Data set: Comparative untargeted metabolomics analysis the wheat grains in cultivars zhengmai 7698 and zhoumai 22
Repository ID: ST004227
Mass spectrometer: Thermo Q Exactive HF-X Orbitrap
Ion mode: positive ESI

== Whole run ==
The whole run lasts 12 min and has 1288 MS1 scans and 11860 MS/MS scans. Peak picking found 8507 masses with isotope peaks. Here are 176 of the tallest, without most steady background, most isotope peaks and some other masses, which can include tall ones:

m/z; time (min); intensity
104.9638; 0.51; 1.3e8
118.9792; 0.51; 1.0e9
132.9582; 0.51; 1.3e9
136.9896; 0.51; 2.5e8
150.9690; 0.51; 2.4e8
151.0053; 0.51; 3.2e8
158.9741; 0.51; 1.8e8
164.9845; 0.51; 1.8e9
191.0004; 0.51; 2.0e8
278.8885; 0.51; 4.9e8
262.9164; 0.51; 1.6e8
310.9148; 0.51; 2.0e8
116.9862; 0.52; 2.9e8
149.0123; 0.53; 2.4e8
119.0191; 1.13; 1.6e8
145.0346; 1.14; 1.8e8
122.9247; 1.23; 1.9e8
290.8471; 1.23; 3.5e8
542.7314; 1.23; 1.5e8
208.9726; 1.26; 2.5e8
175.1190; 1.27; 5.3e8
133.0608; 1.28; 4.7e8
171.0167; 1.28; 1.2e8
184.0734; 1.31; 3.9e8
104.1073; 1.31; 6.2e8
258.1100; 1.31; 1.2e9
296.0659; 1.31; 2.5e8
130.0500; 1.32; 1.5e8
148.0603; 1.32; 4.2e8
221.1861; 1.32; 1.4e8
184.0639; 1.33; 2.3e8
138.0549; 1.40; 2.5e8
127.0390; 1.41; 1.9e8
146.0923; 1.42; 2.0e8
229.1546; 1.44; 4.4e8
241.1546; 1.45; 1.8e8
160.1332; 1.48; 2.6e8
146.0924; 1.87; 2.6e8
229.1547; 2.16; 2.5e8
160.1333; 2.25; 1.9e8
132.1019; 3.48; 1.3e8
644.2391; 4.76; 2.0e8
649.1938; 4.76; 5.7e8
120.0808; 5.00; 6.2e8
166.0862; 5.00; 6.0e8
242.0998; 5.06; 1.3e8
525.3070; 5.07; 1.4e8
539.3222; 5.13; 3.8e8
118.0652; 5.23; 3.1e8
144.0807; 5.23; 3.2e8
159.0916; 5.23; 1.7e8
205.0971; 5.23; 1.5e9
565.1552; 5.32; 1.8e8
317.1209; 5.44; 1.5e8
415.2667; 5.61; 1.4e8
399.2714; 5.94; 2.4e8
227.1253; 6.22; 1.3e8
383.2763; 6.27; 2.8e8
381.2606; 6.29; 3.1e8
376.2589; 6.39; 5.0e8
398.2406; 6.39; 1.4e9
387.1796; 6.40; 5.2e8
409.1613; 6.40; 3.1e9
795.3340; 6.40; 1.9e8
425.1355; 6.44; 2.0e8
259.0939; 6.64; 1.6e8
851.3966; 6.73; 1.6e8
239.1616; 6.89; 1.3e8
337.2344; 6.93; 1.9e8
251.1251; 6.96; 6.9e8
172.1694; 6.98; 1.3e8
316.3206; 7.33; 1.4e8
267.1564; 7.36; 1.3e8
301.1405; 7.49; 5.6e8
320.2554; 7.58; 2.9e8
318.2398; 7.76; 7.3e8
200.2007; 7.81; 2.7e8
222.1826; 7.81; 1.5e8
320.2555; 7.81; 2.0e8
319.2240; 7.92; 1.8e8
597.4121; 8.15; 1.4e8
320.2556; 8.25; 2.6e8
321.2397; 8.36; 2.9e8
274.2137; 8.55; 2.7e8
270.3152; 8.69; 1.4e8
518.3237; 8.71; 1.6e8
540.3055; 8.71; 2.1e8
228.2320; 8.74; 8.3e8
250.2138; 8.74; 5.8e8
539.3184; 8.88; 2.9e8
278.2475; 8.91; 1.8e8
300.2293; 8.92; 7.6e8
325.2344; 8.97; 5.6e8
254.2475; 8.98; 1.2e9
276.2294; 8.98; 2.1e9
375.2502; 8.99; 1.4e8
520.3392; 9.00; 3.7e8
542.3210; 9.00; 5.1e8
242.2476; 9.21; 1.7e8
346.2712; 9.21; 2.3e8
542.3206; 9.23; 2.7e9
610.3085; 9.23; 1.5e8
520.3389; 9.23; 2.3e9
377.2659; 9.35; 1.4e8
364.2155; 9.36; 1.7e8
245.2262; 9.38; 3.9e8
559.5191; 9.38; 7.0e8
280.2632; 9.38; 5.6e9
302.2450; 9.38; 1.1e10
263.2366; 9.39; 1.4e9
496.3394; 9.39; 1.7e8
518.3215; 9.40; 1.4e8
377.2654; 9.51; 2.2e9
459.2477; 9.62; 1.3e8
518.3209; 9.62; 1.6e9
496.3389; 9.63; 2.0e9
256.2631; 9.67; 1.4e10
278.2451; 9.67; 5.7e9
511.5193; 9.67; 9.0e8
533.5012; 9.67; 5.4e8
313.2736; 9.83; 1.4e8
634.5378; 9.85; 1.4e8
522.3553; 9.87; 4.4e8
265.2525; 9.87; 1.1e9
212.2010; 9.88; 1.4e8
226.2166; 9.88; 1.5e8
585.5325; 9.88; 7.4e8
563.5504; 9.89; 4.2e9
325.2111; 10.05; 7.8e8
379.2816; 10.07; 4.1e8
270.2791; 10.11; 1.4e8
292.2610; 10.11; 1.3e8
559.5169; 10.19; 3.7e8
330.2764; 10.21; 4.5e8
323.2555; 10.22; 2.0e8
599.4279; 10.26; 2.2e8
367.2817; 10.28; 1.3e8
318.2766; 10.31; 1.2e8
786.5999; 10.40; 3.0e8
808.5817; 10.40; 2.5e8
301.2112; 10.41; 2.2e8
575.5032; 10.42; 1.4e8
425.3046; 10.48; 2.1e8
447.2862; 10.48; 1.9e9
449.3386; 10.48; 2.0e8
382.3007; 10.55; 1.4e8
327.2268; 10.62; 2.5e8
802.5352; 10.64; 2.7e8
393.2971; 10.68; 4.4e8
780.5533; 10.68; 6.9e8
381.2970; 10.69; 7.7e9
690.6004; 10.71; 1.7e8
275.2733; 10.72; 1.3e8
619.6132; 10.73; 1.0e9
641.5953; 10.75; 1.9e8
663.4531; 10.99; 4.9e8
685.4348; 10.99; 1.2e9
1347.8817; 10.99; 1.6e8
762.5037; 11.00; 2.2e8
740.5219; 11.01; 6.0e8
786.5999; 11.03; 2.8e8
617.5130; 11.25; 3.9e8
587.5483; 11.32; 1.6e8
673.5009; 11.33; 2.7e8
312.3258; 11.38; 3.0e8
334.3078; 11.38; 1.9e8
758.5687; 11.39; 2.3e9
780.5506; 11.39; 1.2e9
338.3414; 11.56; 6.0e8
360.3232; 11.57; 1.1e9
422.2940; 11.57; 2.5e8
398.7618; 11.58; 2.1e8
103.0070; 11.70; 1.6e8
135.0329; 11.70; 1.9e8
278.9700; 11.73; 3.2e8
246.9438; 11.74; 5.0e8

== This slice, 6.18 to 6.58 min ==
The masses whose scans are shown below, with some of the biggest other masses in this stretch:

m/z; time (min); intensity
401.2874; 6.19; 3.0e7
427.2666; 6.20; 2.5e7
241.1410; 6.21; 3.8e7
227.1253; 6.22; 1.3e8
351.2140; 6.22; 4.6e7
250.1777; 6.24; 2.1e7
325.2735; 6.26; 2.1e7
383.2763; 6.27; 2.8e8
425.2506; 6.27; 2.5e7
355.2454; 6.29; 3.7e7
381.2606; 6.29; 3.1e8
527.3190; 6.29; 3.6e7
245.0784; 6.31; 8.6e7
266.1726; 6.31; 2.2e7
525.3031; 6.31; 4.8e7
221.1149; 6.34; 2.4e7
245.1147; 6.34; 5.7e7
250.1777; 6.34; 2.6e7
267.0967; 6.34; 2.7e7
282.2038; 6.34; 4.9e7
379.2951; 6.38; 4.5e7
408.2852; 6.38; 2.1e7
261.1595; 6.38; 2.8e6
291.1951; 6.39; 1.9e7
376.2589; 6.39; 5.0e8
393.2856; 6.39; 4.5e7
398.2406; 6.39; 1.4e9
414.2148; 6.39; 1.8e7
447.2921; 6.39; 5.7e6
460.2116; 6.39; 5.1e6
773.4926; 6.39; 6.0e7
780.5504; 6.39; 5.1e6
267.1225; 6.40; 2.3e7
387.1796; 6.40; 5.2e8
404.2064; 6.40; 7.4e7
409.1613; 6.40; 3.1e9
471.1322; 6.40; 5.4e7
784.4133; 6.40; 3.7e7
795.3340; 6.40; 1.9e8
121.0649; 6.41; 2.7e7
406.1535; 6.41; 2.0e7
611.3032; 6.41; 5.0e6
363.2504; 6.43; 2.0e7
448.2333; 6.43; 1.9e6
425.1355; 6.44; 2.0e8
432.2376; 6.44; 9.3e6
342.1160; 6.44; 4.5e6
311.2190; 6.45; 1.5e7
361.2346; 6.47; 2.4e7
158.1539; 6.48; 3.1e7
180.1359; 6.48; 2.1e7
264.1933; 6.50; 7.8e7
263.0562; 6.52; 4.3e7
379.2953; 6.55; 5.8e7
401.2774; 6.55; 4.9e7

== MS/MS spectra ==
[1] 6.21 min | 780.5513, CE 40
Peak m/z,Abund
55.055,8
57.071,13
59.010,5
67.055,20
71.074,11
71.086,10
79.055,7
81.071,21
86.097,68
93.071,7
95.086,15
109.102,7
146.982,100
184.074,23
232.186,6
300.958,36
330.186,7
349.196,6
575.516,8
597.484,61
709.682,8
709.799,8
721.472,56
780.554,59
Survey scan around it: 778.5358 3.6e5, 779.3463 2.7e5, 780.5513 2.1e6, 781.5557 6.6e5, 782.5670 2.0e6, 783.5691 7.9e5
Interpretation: C42H80NNaO8P+; most likely C42H80NO8P as [M+Na]+. No structure assigned. Likely class: Glycerophospholipids.
Peak formulas, by exact mass: 780.554 C42H80NNaO8P+ (precursor); 330.186 C23H24NO+; 146.982 C2H5NaO4P+; 109.102 C8H13+; 95.086 C7H11+; 93.071 C7H9+; 86.097 C5H12N+; 81.071 C6H9+; 79.055 C6H7+; 71.086 C5H11+; 67.055 C5H7+; 57.071 C4H9+; 55.055 C4H7+

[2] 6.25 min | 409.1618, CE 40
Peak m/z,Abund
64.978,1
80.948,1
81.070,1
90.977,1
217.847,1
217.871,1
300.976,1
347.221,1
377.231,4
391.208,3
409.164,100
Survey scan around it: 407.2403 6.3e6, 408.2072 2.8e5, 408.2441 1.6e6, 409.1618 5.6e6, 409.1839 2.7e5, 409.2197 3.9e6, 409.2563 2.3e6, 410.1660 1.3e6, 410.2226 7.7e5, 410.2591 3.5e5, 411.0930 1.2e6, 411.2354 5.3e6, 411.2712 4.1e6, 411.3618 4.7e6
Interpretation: Ion formula probably C22H26NaO6+. This scan alone may not settle the call. The spectrum may be mixed.

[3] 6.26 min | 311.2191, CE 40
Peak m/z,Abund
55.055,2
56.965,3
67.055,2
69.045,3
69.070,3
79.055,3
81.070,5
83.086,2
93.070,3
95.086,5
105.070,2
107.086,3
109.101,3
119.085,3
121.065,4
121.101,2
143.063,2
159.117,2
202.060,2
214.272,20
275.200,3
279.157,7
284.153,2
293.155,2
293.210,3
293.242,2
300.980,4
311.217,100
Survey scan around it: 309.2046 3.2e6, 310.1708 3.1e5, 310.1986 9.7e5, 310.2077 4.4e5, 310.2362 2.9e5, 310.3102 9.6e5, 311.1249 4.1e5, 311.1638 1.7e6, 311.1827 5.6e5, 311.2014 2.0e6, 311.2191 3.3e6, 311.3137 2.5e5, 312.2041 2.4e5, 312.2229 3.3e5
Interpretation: By mass alone: 109.101 C8H13+, 107.086 C8H11+, 105.070 C8H9+, 95.086 C7H11+, 93.070 C7H9+, 83.086 C6H11+, 81.070 C6H9+, 79.055 C6H7+, 69.070 C5H9+, 69.045 C3H5N2+, 67.055 C5H7+. The spectrum may be mixed.

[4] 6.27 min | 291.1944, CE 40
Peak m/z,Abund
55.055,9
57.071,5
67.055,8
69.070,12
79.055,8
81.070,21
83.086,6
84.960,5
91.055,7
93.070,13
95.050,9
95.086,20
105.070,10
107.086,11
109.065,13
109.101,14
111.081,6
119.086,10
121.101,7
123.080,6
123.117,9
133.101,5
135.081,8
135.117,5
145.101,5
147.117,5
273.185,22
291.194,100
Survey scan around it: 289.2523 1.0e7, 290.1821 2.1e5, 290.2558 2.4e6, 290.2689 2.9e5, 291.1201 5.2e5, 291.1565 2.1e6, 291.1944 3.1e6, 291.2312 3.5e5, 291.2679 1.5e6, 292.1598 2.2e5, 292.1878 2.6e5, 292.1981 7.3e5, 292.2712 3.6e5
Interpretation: Mass differences fit H2O to 273.185. Tentative formulas, best first: C18H27O3+, score 0.91. Under C18H27O3+: peaks explained: 273.185 C18H25O2+, 147.117 C11H15+, 145.101 C11H13+, 135.117 C10H15+, 135.081 C9H11O+, 133.101 C10H13+, 123.117 C9H15+, 123.080 C8H11O+, 121.101 C9H13+, 119.086 C9H11+, 111.081 C7H11O+, 109.101 C8H13+, 109.065 C7H9O+, 107.086 C8H11+, 105.070 C8H9+, 95.086 C7H11+, 95.050 C6H7O+, 93.070 C7H9+, 91.055 C7H7+, 83.086 C6H11+, 81.070 C6H9+, 79.055 C6H7+, 69.070 C5H9+, 67.055 C5H7+, 57.071 C4H9+, 55.055 C4H7+. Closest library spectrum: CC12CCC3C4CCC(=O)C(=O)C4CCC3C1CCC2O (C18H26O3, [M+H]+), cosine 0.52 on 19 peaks; too weak to name it. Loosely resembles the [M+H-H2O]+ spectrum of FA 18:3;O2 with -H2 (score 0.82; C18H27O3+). The spectrum may be mixed.

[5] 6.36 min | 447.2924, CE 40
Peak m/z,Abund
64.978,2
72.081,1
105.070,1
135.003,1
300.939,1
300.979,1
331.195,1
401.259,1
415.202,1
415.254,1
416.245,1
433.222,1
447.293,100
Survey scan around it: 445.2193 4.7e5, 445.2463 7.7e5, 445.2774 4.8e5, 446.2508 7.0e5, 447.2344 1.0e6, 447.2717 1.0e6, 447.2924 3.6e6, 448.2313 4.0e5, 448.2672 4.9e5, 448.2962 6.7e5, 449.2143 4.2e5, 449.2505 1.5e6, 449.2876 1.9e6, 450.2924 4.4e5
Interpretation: By mass alone: 105.070 C8H9+, 72.081 C4H10N+.

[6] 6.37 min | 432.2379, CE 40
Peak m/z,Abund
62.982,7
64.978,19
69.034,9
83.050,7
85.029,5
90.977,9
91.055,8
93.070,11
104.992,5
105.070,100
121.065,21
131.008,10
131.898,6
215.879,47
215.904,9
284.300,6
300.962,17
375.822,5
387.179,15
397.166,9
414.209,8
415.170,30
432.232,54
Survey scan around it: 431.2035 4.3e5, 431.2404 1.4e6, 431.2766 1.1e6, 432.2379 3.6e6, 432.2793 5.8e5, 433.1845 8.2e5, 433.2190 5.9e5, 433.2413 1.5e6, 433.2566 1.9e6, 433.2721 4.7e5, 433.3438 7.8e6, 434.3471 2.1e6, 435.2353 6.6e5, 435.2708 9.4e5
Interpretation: By mass alone: 105.070 C8H9+, 93.070 C7H9+, 91.055 C7H7+, 85.029 C4H5O2+, 83.050 C5H7O+, 69.034 C4H5O+.

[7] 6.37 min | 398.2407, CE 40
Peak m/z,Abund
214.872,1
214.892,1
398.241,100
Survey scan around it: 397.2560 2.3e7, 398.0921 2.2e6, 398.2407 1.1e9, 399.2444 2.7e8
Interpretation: The ion is C21H33N3NaO3+. This ion alone may not settle the call.

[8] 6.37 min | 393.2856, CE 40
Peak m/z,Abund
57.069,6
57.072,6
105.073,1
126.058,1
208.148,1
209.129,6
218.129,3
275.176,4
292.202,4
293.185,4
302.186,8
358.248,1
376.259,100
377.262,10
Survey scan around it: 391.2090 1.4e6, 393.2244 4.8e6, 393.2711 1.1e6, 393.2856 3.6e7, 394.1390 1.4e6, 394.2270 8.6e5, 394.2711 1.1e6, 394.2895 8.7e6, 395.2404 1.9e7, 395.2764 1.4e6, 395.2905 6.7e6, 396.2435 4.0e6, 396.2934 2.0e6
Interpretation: Comes out with scan 7, and the two masses fit one molecule, C21H33N3O3, as [M+Na]+ there and [M+NH4]+ here. Tentatively CC(C)(C)C(=O)Nc1cc(NC(=O)C(C)(C)C)cc(NC(=O)C(C)(C)C)c1 (C21H33N3O3, [M+NH4]+). Likely class: Benzene and substituted derivatives.
Candidates for C21H33N3O3 [M+NH4]+, with the chance of each: CC(C)(C)C(=O)Nc1cc(NC(=O)C(C)(C)C)cc(NC(=O)C(C)(C)C)c1 0.66; N-[3,5-bis(2-methylbutanoylamino)phenyl]-2-methylbutanamide, CCC(C)C(=O)Nc1cc(NC(=O)C(C)CC)cc(NC(=O)C(C)CC)c1 0.05; something else 0.29
Peak formulas, by exact mass: 376.259 C21H34N3O3+ (NH3 lost); 293.185 C16H25N2O3+; 209.129 C11H17N2O2+

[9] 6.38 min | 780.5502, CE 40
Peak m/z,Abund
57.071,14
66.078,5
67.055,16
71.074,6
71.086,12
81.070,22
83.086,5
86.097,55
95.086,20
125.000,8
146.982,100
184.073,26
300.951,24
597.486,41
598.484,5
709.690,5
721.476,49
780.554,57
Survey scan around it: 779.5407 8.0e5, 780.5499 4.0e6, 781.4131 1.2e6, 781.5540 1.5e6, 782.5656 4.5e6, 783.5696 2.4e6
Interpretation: C42H80NNaO8P+; most likely C42H80NO8P as [M+Na]+. No structure assigned. Likely class: Glycerophospholipids.
Peak formulas, by exact mass: 780.554 C42H80NNaO8P+ (precursor); 146.982 C2H5NaO4P+; 95.086 C7H11+; 86.097 C5H12N+; 83.086 C6H11+; 81.070 C6H9+; 71.086 C5H11+; 67.055 C5H7+; 57.071 C4H9+

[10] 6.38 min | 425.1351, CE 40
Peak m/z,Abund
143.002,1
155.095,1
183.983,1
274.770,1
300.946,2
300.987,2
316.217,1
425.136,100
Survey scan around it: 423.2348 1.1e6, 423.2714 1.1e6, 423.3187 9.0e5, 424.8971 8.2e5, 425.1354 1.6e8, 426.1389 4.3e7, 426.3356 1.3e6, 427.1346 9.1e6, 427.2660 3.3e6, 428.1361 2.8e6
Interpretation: The ion is C22H26KO6+. This ion alone may not settle the call.

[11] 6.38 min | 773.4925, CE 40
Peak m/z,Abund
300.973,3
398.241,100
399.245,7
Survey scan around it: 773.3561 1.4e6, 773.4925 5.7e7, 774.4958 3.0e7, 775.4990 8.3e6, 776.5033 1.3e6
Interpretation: Appears at about the same time as scan 8, and together they fit one molecule, C21H33N3O3, as [M+NH4]+ there and [2M+Na]+ here. Tentatively CC(C)(C)C(=O)Nc1cc(NC(=O)C(C)(C)C)cc(NC(=O)C(C)(C)C)c1 (C21H33N3O3, [2M+Na]+). Likely class: Benzene and substituted derivatives. This ion alone may not settle the call.

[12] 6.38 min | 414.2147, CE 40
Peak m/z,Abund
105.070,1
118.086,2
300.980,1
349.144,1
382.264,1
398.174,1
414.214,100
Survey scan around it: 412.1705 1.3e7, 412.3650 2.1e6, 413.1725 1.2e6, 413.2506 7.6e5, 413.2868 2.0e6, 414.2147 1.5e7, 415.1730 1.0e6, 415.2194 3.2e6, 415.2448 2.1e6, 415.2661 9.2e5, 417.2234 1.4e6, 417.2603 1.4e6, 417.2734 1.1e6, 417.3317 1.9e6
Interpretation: Appears at about the same time as scan 8, and together they fit one molecule, C21H33N3O3, as [M+NH4]+ there and [M+K]+ here. Tentatively CC(C)(C)C(=O)Nc1cc(NC(=O)C(C)(C)C)cc(NC(=O)C(C)(C)C)c1 (C21H33N3O3, [M+K]+). Likely class: Benzene and substituted derivatives. This ion alone may not settle the call.
Peak formulas, by exact mass: 414.214 C21H33KN3O3+ (precursor); 349.144 C20H24KNO2+•; 118.086 C5H12NO2+; 105.070 C8H9+

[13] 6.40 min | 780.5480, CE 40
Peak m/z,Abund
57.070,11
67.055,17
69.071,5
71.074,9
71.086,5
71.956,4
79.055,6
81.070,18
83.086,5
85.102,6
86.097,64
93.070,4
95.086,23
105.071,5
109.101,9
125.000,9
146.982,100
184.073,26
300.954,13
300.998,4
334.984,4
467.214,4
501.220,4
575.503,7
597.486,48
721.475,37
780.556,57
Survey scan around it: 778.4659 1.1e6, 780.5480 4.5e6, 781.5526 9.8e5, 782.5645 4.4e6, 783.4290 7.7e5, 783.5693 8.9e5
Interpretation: C42H80NNaO8P+; most likely C42H80NO8P as [M+Na]+. No structure assigned. Likely class: Glycerophospholipids.
Peak formulas, by exact mass: 780.556 C42H80NNaO8P+ (precursor); 146.982 C2H5NaO4P+; 109.101 C8H13+; 105.071 C8H9+; 95.086 C7H11+; 93.070 C7H9+; 86.097 C5H12N+; 85.102 C6H13+; 83.086 C6H11+; 81.070 C6H9+; 79.055 C6H7+; 71.086 C5H11+; 69.071 C5H9+; 67.055 C5H7+; 57.070 C4H9+

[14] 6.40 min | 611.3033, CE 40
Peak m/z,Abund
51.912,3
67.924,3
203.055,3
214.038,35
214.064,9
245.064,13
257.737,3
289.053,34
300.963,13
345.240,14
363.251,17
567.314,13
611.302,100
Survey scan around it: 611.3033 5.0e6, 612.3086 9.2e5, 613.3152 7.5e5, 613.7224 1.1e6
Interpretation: C29H48NaO12+; most likely C29H48O12 as [M+Na]+. No structure assigned. Likely class: Prenol lipids.
Peak formulas, by exact mass: 611.302 C29H48NaO12+ (precursor); 567.314 C28H48NaO10+ (CO2 lost); 363.251 C20H36NaO4+; 345.240 C20H34NaO3+; 289.053 C9H14NaO9+; 245.064 C8H14NaO7+

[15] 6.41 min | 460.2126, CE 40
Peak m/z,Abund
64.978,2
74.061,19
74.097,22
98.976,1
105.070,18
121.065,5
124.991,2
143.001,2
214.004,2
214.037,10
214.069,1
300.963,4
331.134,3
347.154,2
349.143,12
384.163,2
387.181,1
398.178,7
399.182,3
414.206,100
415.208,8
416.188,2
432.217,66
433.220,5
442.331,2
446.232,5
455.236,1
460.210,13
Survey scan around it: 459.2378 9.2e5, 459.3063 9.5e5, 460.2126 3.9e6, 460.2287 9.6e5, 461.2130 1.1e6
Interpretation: By mass alone: 105.070 C8H9+, 74.097 C4H12N+, 74.061 C3H8NO+. Tentative formulas, best first: C20H34N3O7S+, score 0.20.

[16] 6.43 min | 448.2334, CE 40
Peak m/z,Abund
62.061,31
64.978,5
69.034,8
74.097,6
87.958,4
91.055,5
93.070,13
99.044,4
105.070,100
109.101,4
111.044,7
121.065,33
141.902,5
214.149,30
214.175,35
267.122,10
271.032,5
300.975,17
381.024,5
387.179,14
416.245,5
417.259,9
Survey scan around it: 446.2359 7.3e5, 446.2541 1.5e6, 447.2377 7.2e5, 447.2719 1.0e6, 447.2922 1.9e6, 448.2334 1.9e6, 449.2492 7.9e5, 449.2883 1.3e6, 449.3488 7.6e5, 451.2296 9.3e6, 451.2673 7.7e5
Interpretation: By mass alone: 121.065 C8H9O+, 111.044 C6H7O2+, 105.070 C8H9+, 93.070 C7H9+, 74.097 C4H12N+, 69.034 C4H5O+, 62.061 C2H8NO+.

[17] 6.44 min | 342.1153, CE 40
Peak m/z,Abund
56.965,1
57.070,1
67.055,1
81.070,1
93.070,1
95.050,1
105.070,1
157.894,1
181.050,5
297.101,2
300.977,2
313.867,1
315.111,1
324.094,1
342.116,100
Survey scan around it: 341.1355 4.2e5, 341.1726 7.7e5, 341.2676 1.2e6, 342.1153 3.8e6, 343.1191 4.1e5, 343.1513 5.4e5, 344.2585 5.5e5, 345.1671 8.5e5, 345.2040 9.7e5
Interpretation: By mass alone: 105.070 C8H9+, 95.050 C6H7O+, 93.070 C7H9+, 81.070 C6H9+, 67.055 C5H7+, 57.070 C4H9+.

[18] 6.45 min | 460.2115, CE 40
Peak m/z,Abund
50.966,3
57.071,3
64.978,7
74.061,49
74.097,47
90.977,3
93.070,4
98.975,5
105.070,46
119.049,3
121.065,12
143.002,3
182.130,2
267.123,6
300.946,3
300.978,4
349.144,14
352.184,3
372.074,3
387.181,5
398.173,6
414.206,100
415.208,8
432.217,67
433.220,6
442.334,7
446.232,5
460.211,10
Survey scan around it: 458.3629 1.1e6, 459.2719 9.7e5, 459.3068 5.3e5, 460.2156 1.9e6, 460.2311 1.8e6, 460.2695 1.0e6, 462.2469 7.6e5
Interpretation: Mass differences fit CO to 432.217, CH2O2 to 414.206. Tentative formulas, best first: C20H34N3O7S+, score 0.76. If right, neutral C20H33N3O7S, [M+H]+. Under C20H34N3O7S+: assigned product ions: 432.217 C19H34N3O6S+, 414.206 C19H32N3O5S+, 349.144 C14H25N2O6S+, 267.123 C14H19O5+, 121.065 C8H9O+, 105.070 C8H9+, 98.975 H3O4S+, 74.097 C4H12N+, 74.061 C3H8NO+. The spectrum may be mixed.

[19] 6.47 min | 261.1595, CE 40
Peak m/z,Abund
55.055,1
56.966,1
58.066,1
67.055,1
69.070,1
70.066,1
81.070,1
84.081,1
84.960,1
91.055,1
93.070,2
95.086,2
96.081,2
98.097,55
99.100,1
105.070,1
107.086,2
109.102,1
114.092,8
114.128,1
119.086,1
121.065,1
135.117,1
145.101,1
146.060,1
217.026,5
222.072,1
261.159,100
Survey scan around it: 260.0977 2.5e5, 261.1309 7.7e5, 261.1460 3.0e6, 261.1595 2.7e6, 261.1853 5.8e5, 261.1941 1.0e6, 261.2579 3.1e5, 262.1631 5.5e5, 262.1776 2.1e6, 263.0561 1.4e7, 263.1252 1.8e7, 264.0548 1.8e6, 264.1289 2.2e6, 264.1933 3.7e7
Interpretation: C15H21N2O2+; most likely C15H20N2O2 as [M+H]+. No structure assigned.
Peak formulas, by exact mass: 261.159 C15H21N2O2+ (precursor); 114.092 C6H12NO+; 98.097 C6H12N+

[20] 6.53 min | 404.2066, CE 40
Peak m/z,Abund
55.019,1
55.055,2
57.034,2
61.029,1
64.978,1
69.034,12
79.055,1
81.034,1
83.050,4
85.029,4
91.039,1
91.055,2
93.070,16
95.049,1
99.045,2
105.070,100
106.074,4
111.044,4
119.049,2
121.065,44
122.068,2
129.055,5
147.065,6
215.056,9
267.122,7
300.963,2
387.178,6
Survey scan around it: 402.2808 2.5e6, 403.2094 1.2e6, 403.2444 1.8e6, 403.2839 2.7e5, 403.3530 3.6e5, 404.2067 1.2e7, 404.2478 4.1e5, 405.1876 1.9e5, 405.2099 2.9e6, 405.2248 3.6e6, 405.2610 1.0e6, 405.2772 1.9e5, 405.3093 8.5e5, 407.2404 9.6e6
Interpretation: This mass peaks at the same time as that of scan 2, and the two masses fit one molecule, C22H26O6, as [M+Na]+ there and [M+NH4]+ here. So this ion is probably C22H30NO6+.
Candidates for C22H26O6 [M+NH4]+, with the chance of each: Cc1ccc(C2OC3COC(c4ccc(C)cc4)OC3C(C(O)CO)O2)cc1 0.47; Cc1ccc(C2OCC(C(O)C(O)C3COC(c4ccc(C)cc4)O3)O2)cc1 0.09; Cc1ccccc1C1OC2COC(c3ccccc3C)OC2C(C(O)CO)O1 0.04; Cc1ccc(C2OCC(C3OC(c4ccc(C)cc4)OC3C(O)CO)O2)cc1 0.03; something else 0.37
Peak formulas, by exact mass: 267.122 C14H19O5+; 215.056 C9H11O6+; 147.065 C6H11O4+; 129.055 C6H9O3+; 121.065 C8H9O+; 111.044 C6H7O2+; 105.070 C8H9+; 93.070 C7H9+; 85.029 C4H5O2+; 69.034 C4H5O+

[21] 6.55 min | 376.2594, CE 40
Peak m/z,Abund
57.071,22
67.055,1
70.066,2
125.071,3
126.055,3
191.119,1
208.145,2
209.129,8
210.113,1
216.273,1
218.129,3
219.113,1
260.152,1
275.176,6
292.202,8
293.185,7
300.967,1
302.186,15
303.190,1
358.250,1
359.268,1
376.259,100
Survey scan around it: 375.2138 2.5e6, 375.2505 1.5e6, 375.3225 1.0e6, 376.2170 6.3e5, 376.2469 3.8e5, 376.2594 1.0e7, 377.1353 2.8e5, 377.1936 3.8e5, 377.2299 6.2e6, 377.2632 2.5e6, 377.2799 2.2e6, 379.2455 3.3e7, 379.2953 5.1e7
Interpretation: Appears at about the same time as scan 8, and the two masses fit one molecule, C21H33N3O3, as [M+NH4]+ there and [M+H]+ here. The ion is then C21H34N3O3+.
Peak formulas, by exact mass: 376.259 C21H34N3O3+ (precursor); 358.250 C21H32N3O2+ (H2O lost); 302.186 C17H24N3O2+ (C4H10O lost); 292.202 C16H26N3O2+ (C5H8O lost); 275.176 C16H23N2O2+; 219.113 C12H15N2O2+; 218.129 C12H16N3O+; 210.113 C11H16NO3+; 209.129 C11H17N2O2+; 208.145 C11H18N3O+; 191.119 C11H15N2O+; 126.055 C6H8NO2+; 125.071 C6H9N2O+; 70.066 C4H8N+; 57.071 C4H9+

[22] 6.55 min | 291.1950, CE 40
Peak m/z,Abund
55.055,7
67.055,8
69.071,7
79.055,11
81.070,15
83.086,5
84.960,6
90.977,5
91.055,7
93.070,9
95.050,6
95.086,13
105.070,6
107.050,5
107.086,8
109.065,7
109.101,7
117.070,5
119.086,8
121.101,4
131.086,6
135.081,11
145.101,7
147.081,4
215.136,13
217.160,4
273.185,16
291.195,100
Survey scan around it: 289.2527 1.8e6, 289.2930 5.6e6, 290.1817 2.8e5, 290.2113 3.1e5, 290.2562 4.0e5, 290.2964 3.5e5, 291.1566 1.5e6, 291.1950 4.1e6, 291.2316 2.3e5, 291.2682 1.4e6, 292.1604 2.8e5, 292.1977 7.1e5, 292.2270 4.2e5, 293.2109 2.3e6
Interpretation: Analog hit: FA 18:3;O2 | [M+H-H2O]+ | delta -2.0157 | -H2. Ion formula C18H27O3+. The link is tentative.
Peak formulas, by exact mass: 291.195 C18H27O3+ (precursor); 273.185 C18H25O2+ (H2O lost); 147.081 C10H11O+; 145.101 C11H13+; 135.081 C9H11O+; 131.086 C10H11+; 121.101 C9H13+; 119.086 C9H11+; 117.070 C9H9+; 109.101 C8H13+; 109.065 C7H9O+; 107.086 C8H11+; 107.050 C7H7O+; 105.070 C8H9+; 95.086 C7H11+; 95.050 C6H7O+; 93.070 C7H9+; 91.055 C7H7+; 83.086 C6H11+; 81.070 C6H9+; 79.055 C6H7+; 69.071 C5H9+; 67.055 C5H7+; 55.055 C4H7+

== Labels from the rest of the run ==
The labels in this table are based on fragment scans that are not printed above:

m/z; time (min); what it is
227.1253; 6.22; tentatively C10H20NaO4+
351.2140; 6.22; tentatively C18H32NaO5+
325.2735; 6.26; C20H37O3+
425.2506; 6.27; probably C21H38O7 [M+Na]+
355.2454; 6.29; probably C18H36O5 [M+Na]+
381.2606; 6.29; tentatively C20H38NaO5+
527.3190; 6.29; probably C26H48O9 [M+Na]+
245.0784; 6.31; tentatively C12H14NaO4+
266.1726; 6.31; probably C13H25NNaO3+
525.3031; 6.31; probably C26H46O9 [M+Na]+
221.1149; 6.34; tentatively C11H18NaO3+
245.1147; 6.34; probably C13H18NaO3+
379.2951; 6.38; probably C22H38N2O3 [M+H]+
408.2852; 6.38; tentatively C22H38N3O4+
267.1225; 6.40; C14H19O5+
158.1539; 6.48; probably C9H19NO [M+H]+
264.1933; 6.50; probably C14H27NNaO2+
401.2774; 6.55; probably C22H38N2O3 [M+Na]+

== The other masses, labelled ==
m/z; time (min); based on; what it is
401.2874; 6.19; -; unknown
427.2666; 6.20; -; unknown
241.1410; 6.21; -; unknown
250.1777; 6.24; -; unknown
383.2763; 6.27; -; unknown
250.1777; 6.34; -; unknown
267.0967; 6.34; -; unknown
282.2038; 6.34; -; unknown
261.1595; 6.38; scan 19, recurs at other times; probably C15H20N2O2 [M+H]+ (perhaps background, or a peak's tail)
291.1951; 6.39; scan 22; C18H27O3+
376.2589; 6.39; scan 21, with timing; probably [M+H]+ of the molecule that gives 393.2856 (C21H33N3O3), usually a lab contaminant
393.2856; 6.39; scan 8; tentatively CC(C)(C)C(=O)Nc1cc(NC(=O)C(C)(C)C)cc(NC(=O)C(C)(C)C)c1, C21H33N3O3 [M+NH4]+, usually a lab contaminant
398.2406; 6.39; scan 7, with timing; probably [M+Na]+ of the molecule that gives 393.2856 (C21H33N3O3), usually a lab contaminant
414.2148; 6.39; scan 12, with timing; probably [M+K]+ of the molecule that gives 393.2856 (C21H33N3O3), usually a lab contaminant
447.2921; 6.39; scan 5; unknown
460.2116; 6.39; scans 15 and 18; unknown
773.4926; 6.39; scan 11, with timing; probably [2M+Na]+ of the molecule that gives 393.2856 (C21H33N3O3), usually a lab contaminant
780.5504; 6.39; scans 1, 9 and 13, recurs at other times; probably C42H80NO8P [M+Na]+ (perhaps background, or a peak's tail)
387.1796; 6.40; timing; probably [M+H]+ of the molecule that gives 404.2064 (C22H26O6)
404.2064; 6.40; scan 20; probably C22H26O6 [M+NH4]+
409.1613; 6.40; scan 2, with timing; probably [M+Na]+ of the molecule that gives 404.2064 (C22H26O6)
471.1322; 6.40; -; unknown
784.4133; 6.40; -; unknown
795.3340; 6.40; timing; probably [2M+Na]+ of the molecule that gives 404.2064 (C22H26O6)
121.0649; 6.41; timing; probably an in-source fragment of the molecule that gives 404.2064 (C22H26O6)
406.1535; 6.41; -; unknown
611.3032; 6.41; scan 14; probably C29H48O12 [M+Na]+
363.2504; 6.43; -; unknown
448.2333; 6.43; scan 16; unknown
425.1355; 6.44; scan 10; probably C22H26KO6+
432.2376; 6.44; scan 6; unknown
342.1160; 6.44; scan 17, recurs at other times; unknown (perhaps background, or a peak's tail)
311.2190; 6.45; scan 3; unknown
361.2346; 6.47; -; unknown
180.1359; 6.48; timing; probably [M+Na]+ of the molecule that gives 158.1539 (C9H19NO)
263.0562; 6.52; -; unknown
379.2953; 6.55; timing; probably [M+H]+ of the molecule that gives 401.2774 (C22H38N2O3)

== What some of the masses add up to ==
- At 6.39 min, 5 masses probably come from one molecule, tentatively CC(C)(C)C(=O)Nc1cc(NC(=O)C(C)(C)C)cc(NC(=O)C(C)(C)C)c1 (C21H33N3O3), usually a lab contaminant: 393.2856 [M+NH4]+, 376.2589 [M+H]+, 398.2406 [M+Na]+, 414.2148 [M+K]+ and 773.4926 [2M+Na]+.
- At 6.40 min, 5 masses probably come from one molecule, C22H26O6: 404.2064 [M+NH4]+, 387.1796 [M+H]+, 409.1613 [M+Na]+, 795.3340 [2M+Na]+ and 121.0649 fragment.
- At 6.48 min, 2 masses probably come from one molecule, C9H19NO: 158.1539 [M+H]+ and 180.1359 [M+Na]+.
- At 6.55 min, 2 masses probably come from one molecule, C22H38N2O3: 401.2774 [M+Na]+ and 379.2953 [M+H]+.